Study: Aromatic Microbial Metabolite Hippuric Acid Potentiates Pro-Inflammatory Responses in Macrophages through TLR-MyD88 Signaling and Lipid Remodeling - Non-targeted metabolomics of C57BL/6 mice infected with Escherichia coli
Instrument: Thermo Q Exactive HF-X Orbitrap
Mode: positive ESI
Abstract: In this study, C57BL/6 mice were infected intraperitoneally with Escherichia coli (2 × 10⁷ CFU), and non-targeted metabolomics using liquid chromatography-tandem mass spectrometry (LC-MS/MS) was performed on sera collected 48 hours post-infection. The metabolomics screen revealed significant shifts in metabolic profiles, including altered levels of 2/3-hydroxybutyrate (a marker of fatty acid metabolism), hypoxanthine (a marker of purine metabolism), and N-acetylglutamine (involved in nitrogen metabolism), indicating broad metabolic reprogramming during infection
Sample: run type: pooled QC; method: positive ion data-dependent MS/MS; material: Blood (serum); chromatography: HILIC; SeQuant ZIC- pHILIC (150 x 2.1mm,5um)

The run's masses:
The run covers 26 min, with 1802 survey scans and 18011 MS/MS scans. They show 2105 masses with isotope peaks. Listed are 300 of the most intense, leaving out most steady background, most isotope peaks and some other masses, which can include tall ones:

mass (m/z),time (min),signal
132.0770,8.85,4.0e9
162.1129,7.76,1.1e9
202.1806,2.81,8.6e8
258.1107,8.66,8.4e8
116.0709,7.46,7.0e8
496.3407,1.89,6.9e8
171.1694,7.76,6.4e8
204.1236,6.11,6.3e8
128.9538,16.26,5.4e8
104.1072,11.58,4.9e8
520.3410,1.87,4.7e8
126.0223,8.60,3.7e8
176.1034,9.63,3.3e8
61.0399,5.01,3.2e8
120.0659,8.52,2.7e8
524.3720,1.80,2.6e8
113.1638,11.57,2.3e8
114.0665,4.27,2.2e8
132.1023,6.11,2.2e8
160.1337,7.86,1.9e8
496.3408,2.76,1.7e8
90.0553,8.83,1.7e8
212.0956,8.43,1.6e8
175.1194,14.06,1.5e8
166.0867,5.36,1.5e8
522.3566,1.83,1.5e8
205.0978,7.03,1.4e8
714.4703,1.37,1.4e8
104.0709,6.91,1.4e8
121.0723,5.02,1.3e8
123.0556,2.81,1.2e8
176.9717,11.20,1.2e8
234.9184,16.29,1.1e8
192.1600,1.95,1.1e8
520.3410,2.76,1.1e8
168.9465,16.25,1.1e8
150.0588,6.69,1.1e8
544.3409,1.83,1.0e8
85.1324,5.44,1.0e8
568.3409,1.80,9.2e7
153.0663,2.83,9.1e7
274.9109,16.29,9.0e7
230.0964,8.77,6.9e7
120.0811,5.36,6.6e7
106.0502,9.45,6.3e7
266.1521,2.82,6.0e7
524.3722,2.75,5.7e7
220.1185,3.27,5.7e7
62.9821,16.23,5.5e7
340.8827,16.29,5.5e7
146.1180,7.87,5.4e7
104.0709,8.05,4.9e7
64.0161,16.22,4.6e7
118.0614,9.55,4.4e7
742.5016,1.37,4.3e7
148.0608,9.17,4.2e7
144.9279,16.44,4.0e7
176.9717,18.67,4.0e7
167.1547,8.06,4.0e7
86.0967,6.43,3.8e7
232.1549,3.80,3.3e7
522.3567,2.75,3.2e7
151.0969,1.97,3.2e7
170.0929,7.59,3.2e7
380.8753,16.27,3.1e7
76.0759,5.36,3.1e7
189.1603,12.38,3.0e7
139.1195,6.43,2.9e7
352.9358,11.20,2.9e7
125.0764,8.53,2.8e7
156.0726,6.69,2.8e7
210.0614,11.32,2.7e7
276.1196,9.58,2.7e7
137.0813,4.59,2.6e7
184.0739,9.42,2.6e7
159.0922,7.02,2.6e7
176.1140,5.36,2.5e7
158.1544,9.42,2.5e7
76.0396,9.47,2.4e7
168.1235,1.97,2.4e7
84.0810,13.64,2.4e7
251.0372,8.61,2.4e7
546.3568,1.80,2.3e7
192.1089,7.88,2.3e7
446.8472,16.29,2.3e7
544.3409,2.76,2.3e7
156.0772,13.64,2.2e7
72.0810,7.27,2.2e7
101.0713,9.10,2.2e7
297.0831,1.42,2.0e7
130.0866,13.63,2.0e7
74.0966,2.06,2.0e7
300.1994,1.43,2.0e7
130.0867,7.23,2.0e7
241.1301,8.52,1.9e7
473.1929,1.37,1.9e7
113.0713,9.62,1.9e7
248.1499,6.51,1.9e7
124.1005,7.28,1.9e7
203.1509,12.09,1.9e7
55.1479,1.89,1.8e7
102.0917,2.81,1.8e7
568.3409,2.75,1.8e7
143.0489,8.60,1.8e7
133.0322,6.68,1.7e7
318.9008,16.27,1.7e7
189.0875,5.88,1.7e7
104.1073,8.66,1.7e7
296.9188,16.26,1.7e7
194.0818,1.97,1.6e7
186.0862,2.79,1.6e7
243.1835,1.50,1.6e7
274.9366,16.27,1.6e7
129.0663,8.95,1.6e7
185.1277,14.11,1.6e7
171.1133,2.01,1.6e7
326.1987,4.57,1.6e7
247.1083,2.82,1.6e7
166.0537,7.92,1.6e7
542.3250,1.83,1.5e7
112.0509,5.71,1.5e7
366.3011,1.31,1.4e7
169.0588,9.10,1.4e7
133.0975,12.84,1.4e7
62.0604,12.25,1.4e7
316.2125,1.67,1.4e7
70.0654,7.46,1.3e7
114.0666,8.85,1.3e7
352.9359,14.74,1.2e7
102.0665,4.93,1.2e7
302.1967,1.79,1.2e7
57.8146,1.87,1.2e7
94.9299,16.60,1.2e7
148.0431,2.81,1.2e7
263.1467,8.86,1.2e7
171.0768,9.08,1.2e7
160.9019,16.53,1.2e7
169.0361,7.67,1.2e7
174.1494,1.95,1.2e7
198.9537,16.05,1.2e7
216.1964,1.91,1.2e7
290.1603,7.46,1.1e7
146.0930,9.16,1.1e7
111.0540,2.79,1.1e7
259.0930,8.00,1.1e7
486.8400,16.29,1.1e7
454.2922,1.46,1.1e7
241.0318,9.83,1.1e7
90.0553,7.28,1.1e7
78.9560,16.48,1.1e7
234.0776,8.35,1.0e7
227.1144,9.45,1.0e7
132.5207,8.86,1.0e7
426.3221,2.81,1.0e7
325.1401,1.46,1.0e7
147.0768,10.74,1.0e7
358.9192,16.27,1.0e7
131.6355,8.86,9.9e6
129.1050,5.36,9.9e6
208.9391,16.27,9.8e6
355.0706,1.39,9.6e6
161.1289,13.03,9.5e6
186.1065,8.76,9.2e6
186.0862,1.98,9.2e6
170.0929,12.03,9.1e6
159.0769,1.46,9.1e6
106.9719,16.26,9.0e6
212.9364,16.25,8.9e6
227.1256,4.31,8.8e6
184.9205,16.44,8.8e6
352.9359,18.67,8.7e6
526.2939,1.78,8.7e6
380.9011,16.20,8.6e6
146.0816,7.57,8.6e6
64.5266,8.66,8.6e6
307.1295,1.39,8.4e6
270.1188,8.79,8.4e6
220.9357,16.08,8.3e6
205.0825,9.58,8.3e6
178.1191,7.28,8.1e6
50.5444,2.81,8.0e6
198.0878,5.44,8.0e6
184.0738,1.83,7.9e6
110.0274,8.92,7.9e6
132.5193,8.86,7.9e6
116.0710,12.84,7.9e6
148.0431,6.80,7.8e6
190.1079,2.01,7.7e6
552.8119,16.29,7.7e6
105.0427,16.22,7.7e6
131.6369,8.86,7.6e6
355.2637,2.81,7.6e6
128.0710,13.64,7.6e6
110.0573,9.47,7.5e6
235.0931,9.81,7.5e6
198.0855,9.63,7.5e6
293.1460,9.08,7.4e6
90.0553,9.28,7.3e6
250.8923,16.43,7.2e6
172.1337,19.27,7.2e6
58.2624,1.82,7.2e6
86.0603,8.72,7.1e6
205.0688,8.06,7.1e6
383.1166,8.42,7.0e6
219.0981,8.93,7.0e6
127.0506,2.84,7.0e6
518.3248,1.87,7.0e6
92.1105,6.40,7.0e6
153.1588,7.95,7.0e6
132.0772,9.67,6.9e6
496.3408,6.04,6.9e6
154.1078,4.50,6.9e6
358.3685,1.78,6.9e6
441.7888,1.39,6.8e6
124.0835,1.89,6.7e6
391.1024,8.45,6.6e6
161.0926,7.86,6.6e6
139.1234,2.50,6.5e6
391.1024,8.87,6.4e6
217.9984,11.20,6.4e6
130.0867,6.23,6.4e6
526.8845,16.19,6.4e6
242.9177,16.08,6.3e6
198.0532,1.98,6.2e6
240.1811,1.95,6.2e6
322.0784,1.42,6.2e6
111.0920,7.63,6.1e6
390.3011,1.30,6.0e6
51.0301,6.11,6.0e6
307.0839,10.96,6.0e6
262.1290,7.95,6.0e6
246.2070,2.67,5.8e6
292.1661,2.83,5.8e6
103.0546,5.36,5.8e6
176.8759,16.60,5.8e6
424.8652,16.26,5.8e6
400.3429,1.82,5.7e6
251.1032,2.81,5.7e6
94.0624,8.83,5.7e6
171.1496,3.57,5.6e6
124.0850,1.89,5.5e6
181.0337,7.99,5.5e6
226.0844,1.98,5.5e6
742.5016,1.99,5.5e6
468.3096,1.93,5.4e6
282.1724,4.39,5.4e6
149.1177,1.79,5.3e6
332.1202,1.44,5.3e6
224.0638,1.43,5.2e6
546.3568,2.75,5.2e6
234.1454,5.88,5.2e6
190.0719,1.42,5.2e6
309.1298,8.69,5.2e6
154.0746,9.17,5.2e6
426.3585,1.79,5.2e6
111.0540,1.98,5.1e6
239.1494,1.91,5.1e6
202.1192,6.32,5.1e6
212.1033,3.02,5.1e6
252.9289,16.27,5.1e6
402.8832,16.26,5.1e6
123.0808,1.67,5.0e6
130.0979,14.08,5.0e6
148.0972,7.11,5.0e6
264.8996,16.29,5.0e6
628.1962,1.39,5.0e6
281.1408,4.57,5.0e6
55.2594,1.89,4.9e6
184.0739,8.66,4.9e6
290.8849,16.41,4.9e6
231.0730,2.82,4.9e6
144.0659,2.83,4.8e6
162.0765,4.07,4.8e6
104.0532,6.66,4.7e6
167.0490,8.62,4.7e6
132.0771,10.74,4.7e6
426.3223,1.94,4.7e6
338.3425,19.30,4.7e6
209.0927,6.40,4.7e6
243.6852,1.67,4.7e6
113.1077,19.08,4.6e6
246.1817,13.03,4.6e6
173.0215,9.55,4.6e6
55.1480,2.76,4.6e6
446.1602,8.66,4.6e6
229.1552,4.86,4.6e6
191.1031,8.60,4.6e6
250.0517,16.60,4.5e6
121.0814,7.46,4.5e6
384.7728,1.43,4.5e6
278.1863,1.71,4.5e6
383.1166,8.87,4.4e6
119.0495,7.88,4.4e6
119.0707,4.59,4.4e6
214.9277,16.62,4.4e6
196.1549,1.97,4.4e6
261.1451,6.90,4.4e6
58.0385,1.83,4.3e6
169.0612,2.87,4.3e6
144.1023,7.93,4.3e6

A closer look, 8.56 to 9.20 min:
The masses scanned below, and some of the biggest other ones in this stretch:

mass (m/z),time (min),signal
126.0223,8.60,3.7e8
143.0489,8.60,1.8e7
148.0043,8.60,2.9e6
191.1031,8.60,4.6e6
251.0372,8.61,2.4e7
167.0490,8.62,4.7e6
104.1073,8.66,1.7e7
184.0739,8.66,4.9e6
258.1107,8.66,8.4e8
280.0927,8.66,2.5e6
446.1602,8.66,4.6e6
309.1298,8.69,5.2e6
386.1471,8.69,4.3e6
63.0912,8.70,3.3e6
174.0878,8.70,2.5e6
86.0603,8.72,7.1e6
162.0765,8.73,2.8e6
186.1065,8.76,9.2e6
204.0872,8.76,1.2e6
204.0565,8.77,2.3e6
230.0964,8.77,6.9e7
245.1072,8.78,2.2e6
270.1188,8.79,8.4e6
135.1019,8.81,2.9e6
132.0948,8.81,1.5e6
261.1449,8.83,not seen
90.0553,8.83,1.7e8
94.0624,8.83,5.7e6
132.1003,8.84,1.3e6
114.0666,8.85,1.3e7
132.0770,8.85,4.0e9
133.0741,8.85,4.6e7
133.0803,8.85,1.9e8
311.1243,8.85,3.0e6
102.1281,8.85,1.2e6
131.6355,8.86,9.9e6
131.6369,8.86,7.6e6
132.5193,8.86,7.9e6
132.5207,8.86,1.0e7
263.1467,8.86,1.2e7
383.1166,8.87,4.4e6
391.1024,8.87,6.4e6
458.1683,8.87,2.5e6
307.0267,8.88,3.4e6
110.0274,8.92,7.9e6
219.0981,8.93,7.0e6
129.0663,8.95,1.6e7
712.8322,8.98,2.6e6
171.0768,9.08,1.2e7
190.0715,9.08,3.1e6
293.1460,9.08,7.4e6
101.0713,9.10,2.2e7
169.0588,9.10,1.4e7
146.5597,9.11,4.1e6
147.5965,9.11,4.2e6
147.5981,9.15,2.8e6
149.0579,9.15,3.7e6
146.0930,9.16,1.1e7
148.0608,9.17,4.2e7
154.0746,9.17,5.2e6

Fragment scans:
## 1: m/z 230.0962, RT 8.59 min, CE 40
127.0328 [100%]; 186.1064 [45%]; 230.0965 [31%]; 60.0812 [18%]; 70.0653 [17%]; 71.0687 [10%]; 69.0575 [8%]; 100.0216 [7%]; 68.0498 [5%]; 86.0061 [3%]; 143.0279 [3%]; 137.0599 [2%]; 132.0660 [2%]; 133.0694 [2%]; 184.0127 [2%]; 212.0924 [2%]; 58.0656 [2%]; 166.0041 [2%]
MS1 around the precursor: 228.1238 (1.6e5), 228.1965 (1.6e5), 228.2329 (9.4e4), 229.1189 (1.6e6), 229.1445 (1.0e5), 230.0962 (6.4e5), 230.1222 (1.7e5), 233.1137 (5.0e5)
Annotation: Neutral formula C9H15N3O2S ([M+H]+); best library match Ergothioneine, SMILES C[N+](C)(C)C(Cc1c[nH]c(=S)[nH]1)C(=O)[O-].
Annotated peaks: 230.0965 C9H16N3O2S+ precursor; 186.1064 C8H16N3S+ (CO2 lost); 143.0279 C5H7N2OS+ (C4H9NO lost); 127.0328 C5H7N2S+; 100.0216 C4H6NS+; 86.0061 C3H4NS+; 68.0498 C4H6N+; 60.0812 C3H10N+ protonated trimethylamine

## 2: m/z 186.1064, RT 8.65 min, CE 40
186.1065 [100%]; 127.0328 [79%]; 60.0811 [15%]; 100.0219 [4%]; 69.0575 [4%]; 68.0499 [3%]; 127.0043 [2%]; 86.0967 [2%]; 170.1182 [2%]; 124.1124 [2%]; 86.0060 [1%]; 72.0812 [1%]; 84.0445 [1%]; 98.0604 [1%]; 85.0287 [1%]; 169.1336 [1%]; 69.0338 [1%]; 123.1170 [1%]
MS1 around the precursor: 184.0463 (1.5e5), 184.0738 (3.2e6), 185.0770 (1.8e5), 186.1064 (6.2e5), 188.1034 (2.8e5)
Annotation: Appears at about the same time as scan 1, which has this ion among its fragments, so it may be a piece broken off in the ion source. Without that clue: Ion formula C8H16N3S+; adduct and structure open. Possibly formed in the source. (p = 1.00).
Annotated peaks: 186.1065 C8H16N3S+ precursor; 127.0328 C5H7N2S+ (C3H9N lost); 100.0219 C4H6NS+ (C4H10N2 lost); 60.0811 C3H10N+

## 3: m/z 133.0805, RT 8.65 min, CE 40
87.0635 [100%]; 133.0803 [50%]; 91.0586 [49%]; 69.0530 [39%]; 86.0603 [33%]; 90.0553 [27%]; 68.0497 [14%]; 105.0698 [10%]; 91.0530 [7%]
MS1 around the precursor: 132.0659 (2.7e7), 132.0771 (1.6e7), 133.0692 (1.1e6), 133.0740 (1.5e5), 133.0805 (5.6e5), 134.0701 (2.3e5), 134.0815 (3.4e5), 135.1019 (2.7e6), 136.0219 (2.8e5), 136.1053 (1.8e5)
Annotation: Ion formula C4H10N3O2+; adduct and structure open. The selected precursor is its M+1 isotope peak. The spectrum may be mixed.

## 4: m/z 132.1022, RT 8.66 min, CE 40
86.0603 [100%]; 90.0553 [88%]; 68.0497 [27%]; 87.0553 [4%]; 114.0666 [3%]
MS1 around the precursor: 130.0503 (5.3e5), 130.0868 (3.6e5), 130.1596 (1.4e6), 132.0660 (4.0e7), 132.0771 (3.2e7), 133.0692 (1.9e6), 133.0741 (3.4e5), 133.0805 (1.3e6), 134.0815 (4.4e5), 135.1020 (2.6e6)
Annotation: Likely formula C6H13NO2 ([M+H]+, ion C6H14NO2+). (p = 0.91). Likely class: Carboxylic acids and derivatives.
Annotated peaks: 90.0553 C3H8NO2+ (C3H6 lost); 86.0603 C4H8NO+ (C2H6O lost); 68.0497 C4H6N+

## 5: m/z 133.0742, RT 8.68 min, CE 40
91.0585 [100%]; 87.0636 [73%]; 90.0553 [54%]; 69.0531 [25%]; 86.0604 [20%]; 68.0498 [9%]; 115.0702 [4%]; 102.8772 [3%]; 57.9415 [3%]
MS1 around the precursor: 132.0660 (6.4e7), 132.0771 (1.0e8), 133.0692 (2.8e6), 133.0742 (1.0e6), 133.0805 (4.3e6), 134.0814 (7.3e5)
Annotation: Small ions: 90.0553 C3H8NO2+, 86.0604 C4H8NO+, 68.0498 C4H6N+. No formula scored well. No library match. The spectrum may be mixed.

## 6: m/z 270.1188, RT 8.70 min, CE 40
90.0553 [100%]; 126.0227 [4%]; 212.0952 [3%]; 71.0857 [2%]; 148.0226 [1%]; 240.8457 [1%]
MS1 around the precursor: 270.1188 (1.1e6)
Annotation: Best ion formula, uncertain: C9H20NO8+. A better scan would help confirm this. (p = 0.78).
Annotated peaks: 90.0553 C3H8NO2+

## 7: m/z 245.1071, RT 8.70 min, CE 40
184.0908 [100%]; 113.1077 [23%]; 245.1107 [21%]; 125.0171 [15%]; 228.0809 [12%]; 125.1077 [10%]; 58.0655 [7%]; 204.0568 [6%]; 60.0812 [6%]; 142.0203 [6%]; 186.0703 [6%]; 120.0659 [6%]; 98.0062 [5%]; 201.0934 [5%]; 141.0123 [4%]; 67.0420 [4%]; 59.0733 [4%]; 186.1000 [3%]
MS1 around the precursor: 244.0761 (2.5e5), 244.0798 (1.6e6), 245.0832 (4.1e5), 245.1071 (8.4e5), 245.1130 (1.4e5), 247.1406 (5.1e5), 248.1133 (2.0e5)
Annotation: Ion formula C9H17N4O2S+; adduct and structure open. (p = 0.95).
Annotated peaks: 228.0809 C9H14N3O2S+ (NH3 lost); 186.0703 C7H12N3OS+ (C2H5NO lost); 184.0908 C8H14N3S+ (CH3NO2 lost); 141.0123 C5H5N2OS+; 125.1077 C7H13N2+; 125.0171 C5H5N2S+; 113.1077 C6H13N2+; 98.0062 C4H4NS+; 60.0812 C3H10N+; 58.0655 C3H8N+

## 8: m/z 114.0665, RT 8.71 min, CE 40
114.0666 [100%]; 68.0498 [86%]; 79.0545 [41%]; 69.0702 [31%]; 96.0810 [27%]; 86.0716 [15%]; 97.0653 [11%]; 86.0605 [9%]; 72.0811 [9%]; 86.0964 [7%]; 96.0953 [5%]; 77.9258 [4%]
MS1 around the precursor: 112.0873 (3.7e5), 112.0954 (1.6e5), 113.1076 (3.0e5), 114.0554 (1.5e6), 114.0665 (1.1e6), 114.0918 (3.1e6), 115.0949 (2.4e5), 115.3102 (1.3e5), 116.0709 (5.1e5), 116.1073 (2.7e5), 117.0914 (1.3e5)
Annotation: Ion formula C4H8N3O+; adduct and structure open. A better scan would help confirm this. The spectrum may be mixed.

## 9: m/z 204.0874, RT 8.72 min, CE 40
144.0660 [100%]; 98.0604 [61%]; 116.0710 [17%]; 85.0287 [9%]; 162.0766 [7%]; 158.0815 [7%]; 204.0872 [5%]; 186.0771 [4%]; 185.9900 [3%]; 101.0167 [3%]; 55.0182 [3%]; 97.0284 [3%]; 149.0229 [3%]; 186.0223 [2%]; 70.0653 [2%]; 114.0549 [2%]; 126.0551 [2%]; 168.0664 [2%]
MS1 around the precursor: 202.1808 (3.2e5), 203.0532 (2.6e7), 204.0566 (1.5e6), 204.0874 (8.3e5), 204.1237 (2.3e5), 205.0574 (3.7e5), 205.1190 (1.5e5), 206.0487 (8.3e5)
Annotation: Likely formula C8H13NO5 ([M+H]+, ion C8H14NO5+). (p = 0.98). Likely class: Carboxylic acids and derivatives.
Annotated peaks: 204.0872 C8H14NO5+ precursor; 162.0766 C6H12NO4+ (C2H2O lost); 158.0815 C7H12NO3+ (CH2O2 lost); 144.0660 C6H10NO3+ (C2H4O2 lost); 116.0710 C5H10NO2+ (C3H4O3 lost); 98.0604 C5H8NO+; 85.0287 C4H5O2+
Chance of each structure for C8H13NO5 [M+H]+: N2-Acetyl-aminoadipate, CC(=O)NC(CCCC(=O)O)C(=O)O (0.26); not listed (0.74)

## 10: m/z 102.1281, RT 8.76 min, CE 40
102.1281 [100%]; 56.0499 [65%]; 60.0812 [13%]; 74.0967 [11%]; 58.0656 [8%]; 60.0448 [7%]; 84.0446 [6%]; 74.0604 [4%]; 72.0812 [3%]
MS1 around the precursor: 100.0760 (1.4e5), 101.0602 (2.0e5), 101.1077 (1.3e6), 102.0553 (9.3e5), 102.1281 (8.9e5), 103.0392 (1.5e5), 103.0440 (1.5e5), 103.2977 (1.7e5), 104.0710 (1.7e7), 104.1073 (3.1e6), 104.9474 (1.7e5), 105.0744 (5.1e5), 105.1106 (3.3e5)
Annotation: Likely formula C6H15N ([M+H]+, ion C6H16N+). The spectrum may be mixed.

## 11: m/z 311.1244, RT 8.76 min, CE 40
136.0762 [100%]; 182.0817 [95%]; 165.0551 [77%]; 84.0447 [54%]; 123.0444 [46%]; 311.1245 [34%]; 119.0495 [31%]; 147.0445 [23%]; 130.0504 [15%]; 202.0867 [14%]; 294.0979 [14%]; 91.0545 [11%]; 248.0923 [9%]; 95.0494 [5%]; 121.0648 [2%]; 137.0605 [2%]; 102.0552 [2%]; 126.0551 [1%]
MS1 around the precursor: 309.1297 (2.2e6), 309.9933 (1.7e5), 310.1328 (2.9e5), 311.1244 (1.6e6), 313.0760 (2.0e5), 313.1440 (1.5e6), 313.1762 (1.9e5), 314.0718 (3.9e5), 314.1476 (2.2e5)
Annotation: [M+H]+ of Glutamyltyrosine (C14H18N2O6); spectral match. NC(CCC(O)=NC(Cc1ccc(O)cc1)C(=O)O)C(=O)O. (Organic acids and derivatives / Carboxylic acids and derivatives).
Annotated peaks: 311.1245 C14H19N2O6+ precursor; 294.0979 C14H16NO6+ (NH3 lost); 248.0923 C13H14NO4+ (CH5NO2 lost); 202.0867 C12H12NO2+; 182.0817 C9H12NO3+; 165.0551 C9H9O3+; 147.0445 C9H7O2+; 136.0762 C8H10NO+ tyrosine immonium; 130.0504 C5H8NO3+; 123.0444 C7H7O2+; 119.0495 C8H7O+; 95.0494 C6H7O+; 91.0545 C7H7+ benzyl/tropylium; 84.0447 C4H6NO+

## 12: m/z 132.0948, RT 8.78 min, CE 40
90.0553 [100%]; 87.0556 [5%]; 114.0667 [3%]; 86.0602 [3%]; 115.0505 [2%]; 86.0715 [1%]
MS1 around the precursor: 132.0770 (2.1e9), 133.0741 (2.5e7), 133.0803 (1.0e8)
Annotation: No formula scored well. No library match. The spectrum may be mixed.

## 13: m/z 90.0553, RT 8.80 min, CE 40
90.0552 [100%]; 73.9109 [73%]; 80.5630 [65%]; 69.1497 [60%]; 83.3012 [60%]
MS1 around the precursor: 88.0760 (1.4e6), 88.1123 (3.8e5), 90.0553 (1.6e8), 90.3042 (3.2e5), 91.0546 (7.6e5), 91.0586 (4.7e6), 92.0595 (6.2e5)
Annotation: Best ion formula, uncertain: C3H8NO2+. Possibly formed in the source. Much of the strong signal is not assigned to this ion.

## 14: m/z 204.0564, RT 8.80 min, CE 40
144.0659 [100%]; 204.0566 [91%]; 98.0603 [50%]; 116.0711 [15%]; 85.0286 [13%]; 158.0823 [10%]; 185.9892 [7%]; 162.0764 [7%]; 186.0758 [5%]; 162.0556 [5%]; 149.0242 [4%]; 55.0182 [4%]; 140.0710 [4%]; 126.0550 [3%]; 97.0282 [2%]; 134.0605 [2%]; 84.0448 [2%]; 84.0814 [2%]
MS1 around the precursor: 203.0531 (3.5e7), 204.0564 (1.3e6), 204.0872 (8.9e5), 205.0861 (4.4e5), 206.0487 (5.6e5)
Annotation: Small ions: 144.0659 C6H10NO3+. No formula scored well. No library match.

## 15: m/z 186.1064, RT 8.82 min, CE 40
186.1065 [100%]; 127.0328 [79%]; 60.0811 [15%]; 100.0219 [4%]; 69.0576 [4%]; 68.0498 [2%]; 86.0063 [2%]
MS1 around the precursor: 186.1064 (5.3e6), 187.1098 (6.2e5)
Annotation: This mass peaks at the same time as that of scan 1, which has this ion among its fragments, so it may be a piece formed before the scan. Without that clue: Ion formula C8H16N3S+; adduct and structure open. Possibly formed in the source. (p = 1.00).
Annotated peaks: 186.1065 C8H16N3S+ precursor; 127.0328 C5H7N2S+ (C3H9N lost); 100.0219 C4H6NS+ (C4H10N2 lost); 60.0811 C3H10N+

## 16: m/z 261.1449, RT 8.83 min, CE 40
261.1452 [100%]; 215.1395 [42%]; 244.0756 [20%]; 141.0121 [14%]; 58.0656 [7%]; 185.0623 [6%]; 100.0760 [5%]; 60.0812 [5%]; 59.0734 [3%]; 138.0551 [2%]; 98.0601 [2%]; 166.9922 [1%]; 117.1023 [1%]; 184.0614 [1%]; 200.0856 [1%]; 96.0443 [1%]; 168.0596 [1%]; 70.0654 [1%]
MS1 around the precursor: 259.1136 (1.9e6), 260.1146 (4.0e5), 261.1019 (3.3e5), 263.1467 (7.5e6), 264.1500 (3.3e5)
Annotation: Best ion formula, uncertain: C11H21N2O5+. (p = 0.59).
Annotated peaks: 261.1452 C11H21N2O5+ precursor; 215.1395 C10H19N2O3+ (CH2O2 lost); 138.0551 C7H8NO2+; 100.0760 C5H10NO+; 98.0601 C5H8NO+; 60.0812 C3H10N+; 58.0656 C3H8N+

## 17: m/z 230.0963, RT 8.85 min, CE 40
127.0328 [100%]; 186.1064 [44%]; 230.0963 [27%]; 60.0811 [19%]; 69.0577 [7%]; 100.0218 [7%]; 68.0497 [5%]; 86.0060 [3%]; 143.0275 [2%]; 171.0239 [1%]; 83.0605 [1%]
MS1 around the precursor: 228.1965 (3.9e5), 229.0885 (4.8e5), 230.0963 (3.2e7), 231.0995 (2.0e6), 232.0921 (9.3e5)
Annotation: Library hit: Ergothioneine; C9H15N3O2S; [M+H]+; C[N+](C)(C)C(Cc1c[nH]c(=S)[nH]1)C(=O)[O-].
Annotated peaks: 230.0963 C9H16N3O2S+ precursor; 186.1064 C8H16N3S+ (CO2 lost); 143.0275 C5H7N2OS+ (C4H9NO lost); 127.0328 C5H7N2S+; 100.0218 C4H6NS+; 86.0060 C3H4NS+; 83.0605 C4H7N2+; 68.0497 C4H6N+; 60.0811 C3H10N+ protonated trimethylamine

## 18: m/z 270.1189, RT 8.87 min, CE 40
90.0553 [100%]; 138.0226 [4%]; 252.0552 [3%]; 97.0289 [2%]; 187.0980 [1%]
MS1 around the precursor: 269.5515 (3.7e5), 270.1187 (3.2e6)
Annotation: Best ion formula, uncertain: C9H20NO8+. (p = 0.80). Likely class: Carboxylic acids and derivatives.
Annotated peaks: 90.0553 C3H8NO2+

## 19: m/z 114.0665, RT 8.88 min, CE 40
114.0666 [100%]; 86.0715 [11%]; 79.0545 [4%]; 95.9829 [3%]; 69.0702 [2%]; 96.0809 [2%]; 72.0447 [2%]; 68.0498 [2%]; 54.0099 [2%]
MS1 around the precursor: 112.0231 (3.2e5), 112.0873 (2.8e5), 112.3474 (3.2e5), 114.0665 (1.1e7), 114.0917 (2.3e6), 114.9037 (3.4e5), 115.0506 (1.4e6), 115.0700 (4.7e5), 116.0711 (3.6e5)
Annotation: Tentatively Creatinine, CN1CC(=O)NC1=N (C4H7N3O, [M+H]+). A better scan would help confirm this. (p = 0.65).
Annotated peaks: 114.0666 C4H8N3O+ precursor; 86.0715 C3H8N3+ (CO lost); 72.0447 C3H6NO+ (CH2N2 lost)
Chance of each structure for C4H7N3O [M+H]+: Creatinine, CN1CC(=O)NC1=N (0.65); not listed (0.35)

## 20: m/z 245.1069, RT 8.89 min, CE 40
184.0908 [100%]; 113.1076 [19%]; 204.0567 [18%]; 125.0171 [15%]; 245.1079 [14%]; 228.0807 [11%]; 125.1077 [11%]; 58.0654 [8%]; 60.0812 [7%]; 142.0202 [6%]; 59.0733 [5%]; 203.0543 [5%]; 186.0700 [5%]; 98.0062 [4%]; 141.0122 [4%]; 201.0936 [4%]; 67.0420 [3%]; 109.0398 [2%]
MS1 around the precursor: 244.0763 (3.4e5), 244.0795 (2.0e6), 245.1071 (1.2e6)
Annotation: Ion formula C9H17N4O2S+; adduct and structure open. (p = 0.95).
Annotated peaks: 245.1079 C9H17N4O2S+ precursor; 228.0807 C9H14N3O2S+ (NH3 lost); 186.0700 C7H12N3OS+ (C2H5NO lost); 184.0908 C8H14N3S+ (CH3NO2 lost); 125.1077 C7H13N2+; 125.0171 C5H5N2S+; 113.1076 C6H13N2+; 60.0812 C3H10N+; 58.0654 C3H8N+

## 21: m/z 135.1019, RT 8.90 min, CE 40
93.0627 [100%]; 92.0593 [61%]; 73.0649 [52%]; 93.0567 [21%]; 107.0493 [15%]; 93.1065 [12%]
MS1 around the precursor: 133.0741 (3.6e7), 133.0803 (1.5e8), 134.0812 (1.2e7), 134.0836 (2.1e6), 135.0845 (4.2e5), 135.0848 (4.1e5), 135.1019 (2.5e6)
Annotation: Ion formula C6H15O3+; adduct and structure open. A better scan would help confirm this. Much of the strong signal is not assigned to this ion.

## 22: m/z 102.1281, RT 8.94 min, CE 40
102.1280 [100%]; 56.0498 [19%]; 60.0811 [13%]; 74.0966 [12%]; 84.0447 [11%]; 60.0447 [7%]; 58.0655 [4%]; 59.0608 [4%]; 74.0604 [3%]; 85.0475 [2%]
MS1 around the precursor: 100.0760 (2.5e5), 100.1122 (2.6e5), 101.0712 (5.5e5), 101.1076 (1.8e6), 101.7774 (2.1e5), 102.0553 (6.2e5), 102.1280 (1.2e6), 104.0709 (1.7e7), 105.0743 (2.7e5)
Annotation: Ion formula C6H16N+; adduct and structure open.

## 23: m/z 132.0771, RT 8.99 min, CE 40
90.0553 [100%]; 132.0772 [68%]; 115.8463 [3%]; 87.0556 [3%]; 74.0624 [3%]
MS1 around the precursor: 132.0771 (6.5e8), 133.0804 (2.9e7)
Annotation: Tentatively Creatine, CN(CC(=O)O)C(=N)N (C4H9N3O2, [M+H]+). (p = 0.57). Likely class: Carboxylic acids and derivatives.
Annotated peaks: 132.0772 C4H10N3O2+ precursor; 90.0553 C3H8NO2+ (CH2N2 lost)
Chance of each structure for C4H9N3O2 [M+H]+: Creatine, CN(CC(=O)O)C(=N)N (0.57); not listed (0.43)

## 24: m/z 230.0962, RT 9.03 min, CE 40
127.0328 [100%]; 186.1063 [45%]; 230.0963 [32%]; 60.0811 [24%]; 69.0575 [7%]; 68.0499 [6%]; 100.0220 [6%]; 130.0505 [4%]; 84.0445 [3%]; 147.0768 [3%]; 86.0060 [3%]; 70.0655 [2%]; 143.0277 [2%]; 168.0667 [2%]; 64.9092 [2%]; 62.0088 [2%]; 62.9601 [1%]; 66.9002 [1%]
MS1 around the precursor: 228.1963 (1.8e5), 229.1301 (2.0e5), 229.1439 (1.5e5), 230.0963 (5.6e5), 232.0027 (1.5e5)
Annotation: Putatively Ergothioneine (C9H15N3O2S, [M+H]+): C[N+](C)(C)C(Cc1c[nH]c(=S)[nH]1)C(=O)[O-].
Annotated peaks: 230.0963 C9H16N3O2S+ precursor; 186.1063 C8H16N3S+ (CO2 lost); 143.0277 C5H7N2OS+ (C4H9NO lost); 127.0328 C5H7N2S+; 100.0220 C4H6NS+; 86.0060 C3H4NS+; 68.0499 C4H6N+; 60.0811 C3H10N+ protonated trimethylamine

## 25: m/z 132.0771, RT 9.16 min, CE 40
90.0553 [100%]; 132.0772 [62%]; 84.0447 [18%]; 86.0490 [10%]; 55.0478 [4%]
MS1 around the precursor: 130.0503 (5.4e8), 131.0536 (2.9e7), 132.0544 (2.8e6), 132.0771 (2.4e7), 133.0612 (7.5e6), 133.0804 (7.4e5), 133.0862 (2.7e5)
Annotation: Likely formula C4H9N3O2 ([M+H]+, ion C4H10N3O2+). (p = 0.78). Likely class: Carboxylic acids and derivatives.
Annotated peaks: 132.0772 C4H10N3O2+ precursor; 90.0553 C3H8NO2+ (CH2N2 lost)
Chance of each structure for C4H9N3O2 [M+H]+: Creatine, CN(CC(=O)O)C(=N)N (0.36); 2-carbamimidamidopropanoic acid, CC(NC(=N)N)C(=O)O (0.04); not listed (0.60)

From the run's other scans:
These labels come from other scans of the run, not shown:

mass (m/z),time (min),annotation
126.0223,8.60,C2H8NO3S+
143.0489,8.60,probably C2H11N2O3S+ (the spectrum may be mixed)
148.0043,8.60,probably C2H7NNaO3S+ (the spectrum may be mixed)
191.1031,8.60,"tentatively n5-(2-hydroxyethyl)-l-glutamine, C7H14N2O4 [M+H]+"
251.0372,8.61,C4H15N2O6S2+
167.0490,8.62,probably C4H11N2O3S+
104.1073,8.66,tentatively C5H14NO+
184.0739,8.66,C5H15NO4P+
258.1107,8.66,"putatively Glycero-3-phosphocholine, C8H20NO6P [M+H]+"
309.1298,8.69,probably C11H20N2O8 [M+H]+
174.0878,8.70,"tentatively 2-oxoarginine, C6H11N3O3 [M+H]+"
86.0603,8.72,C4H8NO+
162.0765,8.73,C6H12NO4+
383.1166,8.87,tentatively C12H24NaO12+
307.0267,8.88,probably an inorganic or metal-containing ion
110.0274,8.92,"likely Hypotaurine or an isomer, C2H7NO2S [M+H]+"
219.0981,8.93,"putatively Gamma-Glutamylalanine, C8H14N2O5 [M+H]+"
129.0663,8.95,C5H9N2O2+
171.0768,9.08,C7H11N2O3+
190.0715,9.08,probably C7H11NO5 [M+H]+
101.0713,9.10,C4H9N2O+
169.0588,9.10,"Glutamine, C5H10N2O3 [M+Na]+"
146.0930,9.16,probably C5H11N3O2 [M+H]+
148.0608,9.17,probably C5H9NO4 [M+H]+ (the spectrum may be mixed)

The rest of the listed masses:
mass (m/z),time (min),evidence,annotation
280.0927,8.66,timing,probably [M+Na]+ of the molecule that gives 258.1107 (putatively Glycero-3-phosphocholine)
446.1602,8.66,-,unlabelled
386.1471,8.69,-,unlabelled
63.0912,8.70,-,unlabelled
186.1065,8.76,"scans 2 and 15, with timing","C8H16N3S+, probably an in-source fragment of the molecule that gives 230.0964 (putatively Ergothioneine)"
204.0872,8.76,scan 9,probably C8H13NO5 [M+H]+
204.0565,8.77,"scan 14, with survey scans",probably an isotope peak of 203.0531
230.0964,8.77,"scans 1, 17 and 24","putatively Ergothioneine, C9H15N3O2S [M+H]+"
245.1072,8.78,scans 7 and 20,C9H17N4O2S+
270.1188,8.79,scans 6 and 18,tentatively C9H20NO8+
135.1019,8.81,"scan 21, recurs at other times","probably C6H15O3+ (the spectrum may be mixed) (perhaps background, or a peak's tail)"
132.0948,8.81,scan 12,unlabelled
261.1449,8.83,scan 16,"tentatively C11H21N2O5+ (not in the survey scan, so doubtful)"
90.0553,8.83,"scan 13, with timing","C3H8NO2+, probably an in-source fragment of the molecule that gives 132.0770 (tentatively Creatine)"
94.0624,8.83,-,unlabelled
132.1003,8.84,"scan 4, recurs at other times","probably C6H13NO2 [M+H]+ (perhaps background, or a peak's tail)"
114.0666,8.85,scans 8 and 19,"tentatively Creatinine, C4H7N3O [M+H]+"
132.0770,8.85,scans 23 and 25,"tentatively Creatine, C4H9N3O2 [M+H]+"
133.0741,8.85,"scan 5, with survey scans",probably an isotope peak of 132.0770
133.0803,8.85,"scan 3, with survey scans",probably an isotope peak of 132.0770
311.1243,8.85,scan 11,"putatively Glutamyltyrosine, C14H18N2O6 [M+H]+"
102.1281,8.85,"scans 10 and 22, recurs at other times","probably C6H15N [M+H]+ (the spectrum may be mixed) (perhaps background, or a peak's tail)"
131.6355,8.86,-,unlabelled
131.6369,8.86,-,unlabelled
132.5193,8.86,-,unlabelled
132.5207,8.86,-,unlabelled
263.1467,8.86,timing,probably [2M+H]+ of the molecule that gives 132.0770 (tentatively Creatine)
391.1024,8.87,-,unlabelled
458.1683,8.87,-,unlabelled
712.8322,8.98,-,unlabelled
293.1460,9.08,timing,probably [2M+H]+ of the molecule that gives 169.0588 (Glutamine)
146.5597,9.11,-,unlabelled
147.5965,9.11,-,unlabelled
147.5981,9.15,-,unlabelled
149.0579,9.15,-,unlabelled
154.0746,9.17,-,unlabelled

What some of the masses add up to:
- At 8.66 min, 2 masses probably come from one molecule, putatively Glycero-3-phosphocholine (C8H20NO6P): 258.1107 [M+H]+ and 280.0927 [M+Na]+.
- At 8.77 min, 2 masses probably come from one molecule, putatively Ergothioneine (C9H15N3O2S): 230.0964 [M+H]+ and 186.1065 fragment.
- At 8.85 min, 3 masses probably come from one molecule, tentatively Creatine (C4H9N3O2): 132.0770 [M+H]+, 263.1467 [2M+H]+ and 90.0553 fragment.
- At 9.10 min, 2 masses probably come from one molecule, Glutamine (C5H10N2O3): 169.0588 [M+Na]+ and 293.1460 [2M+H]+.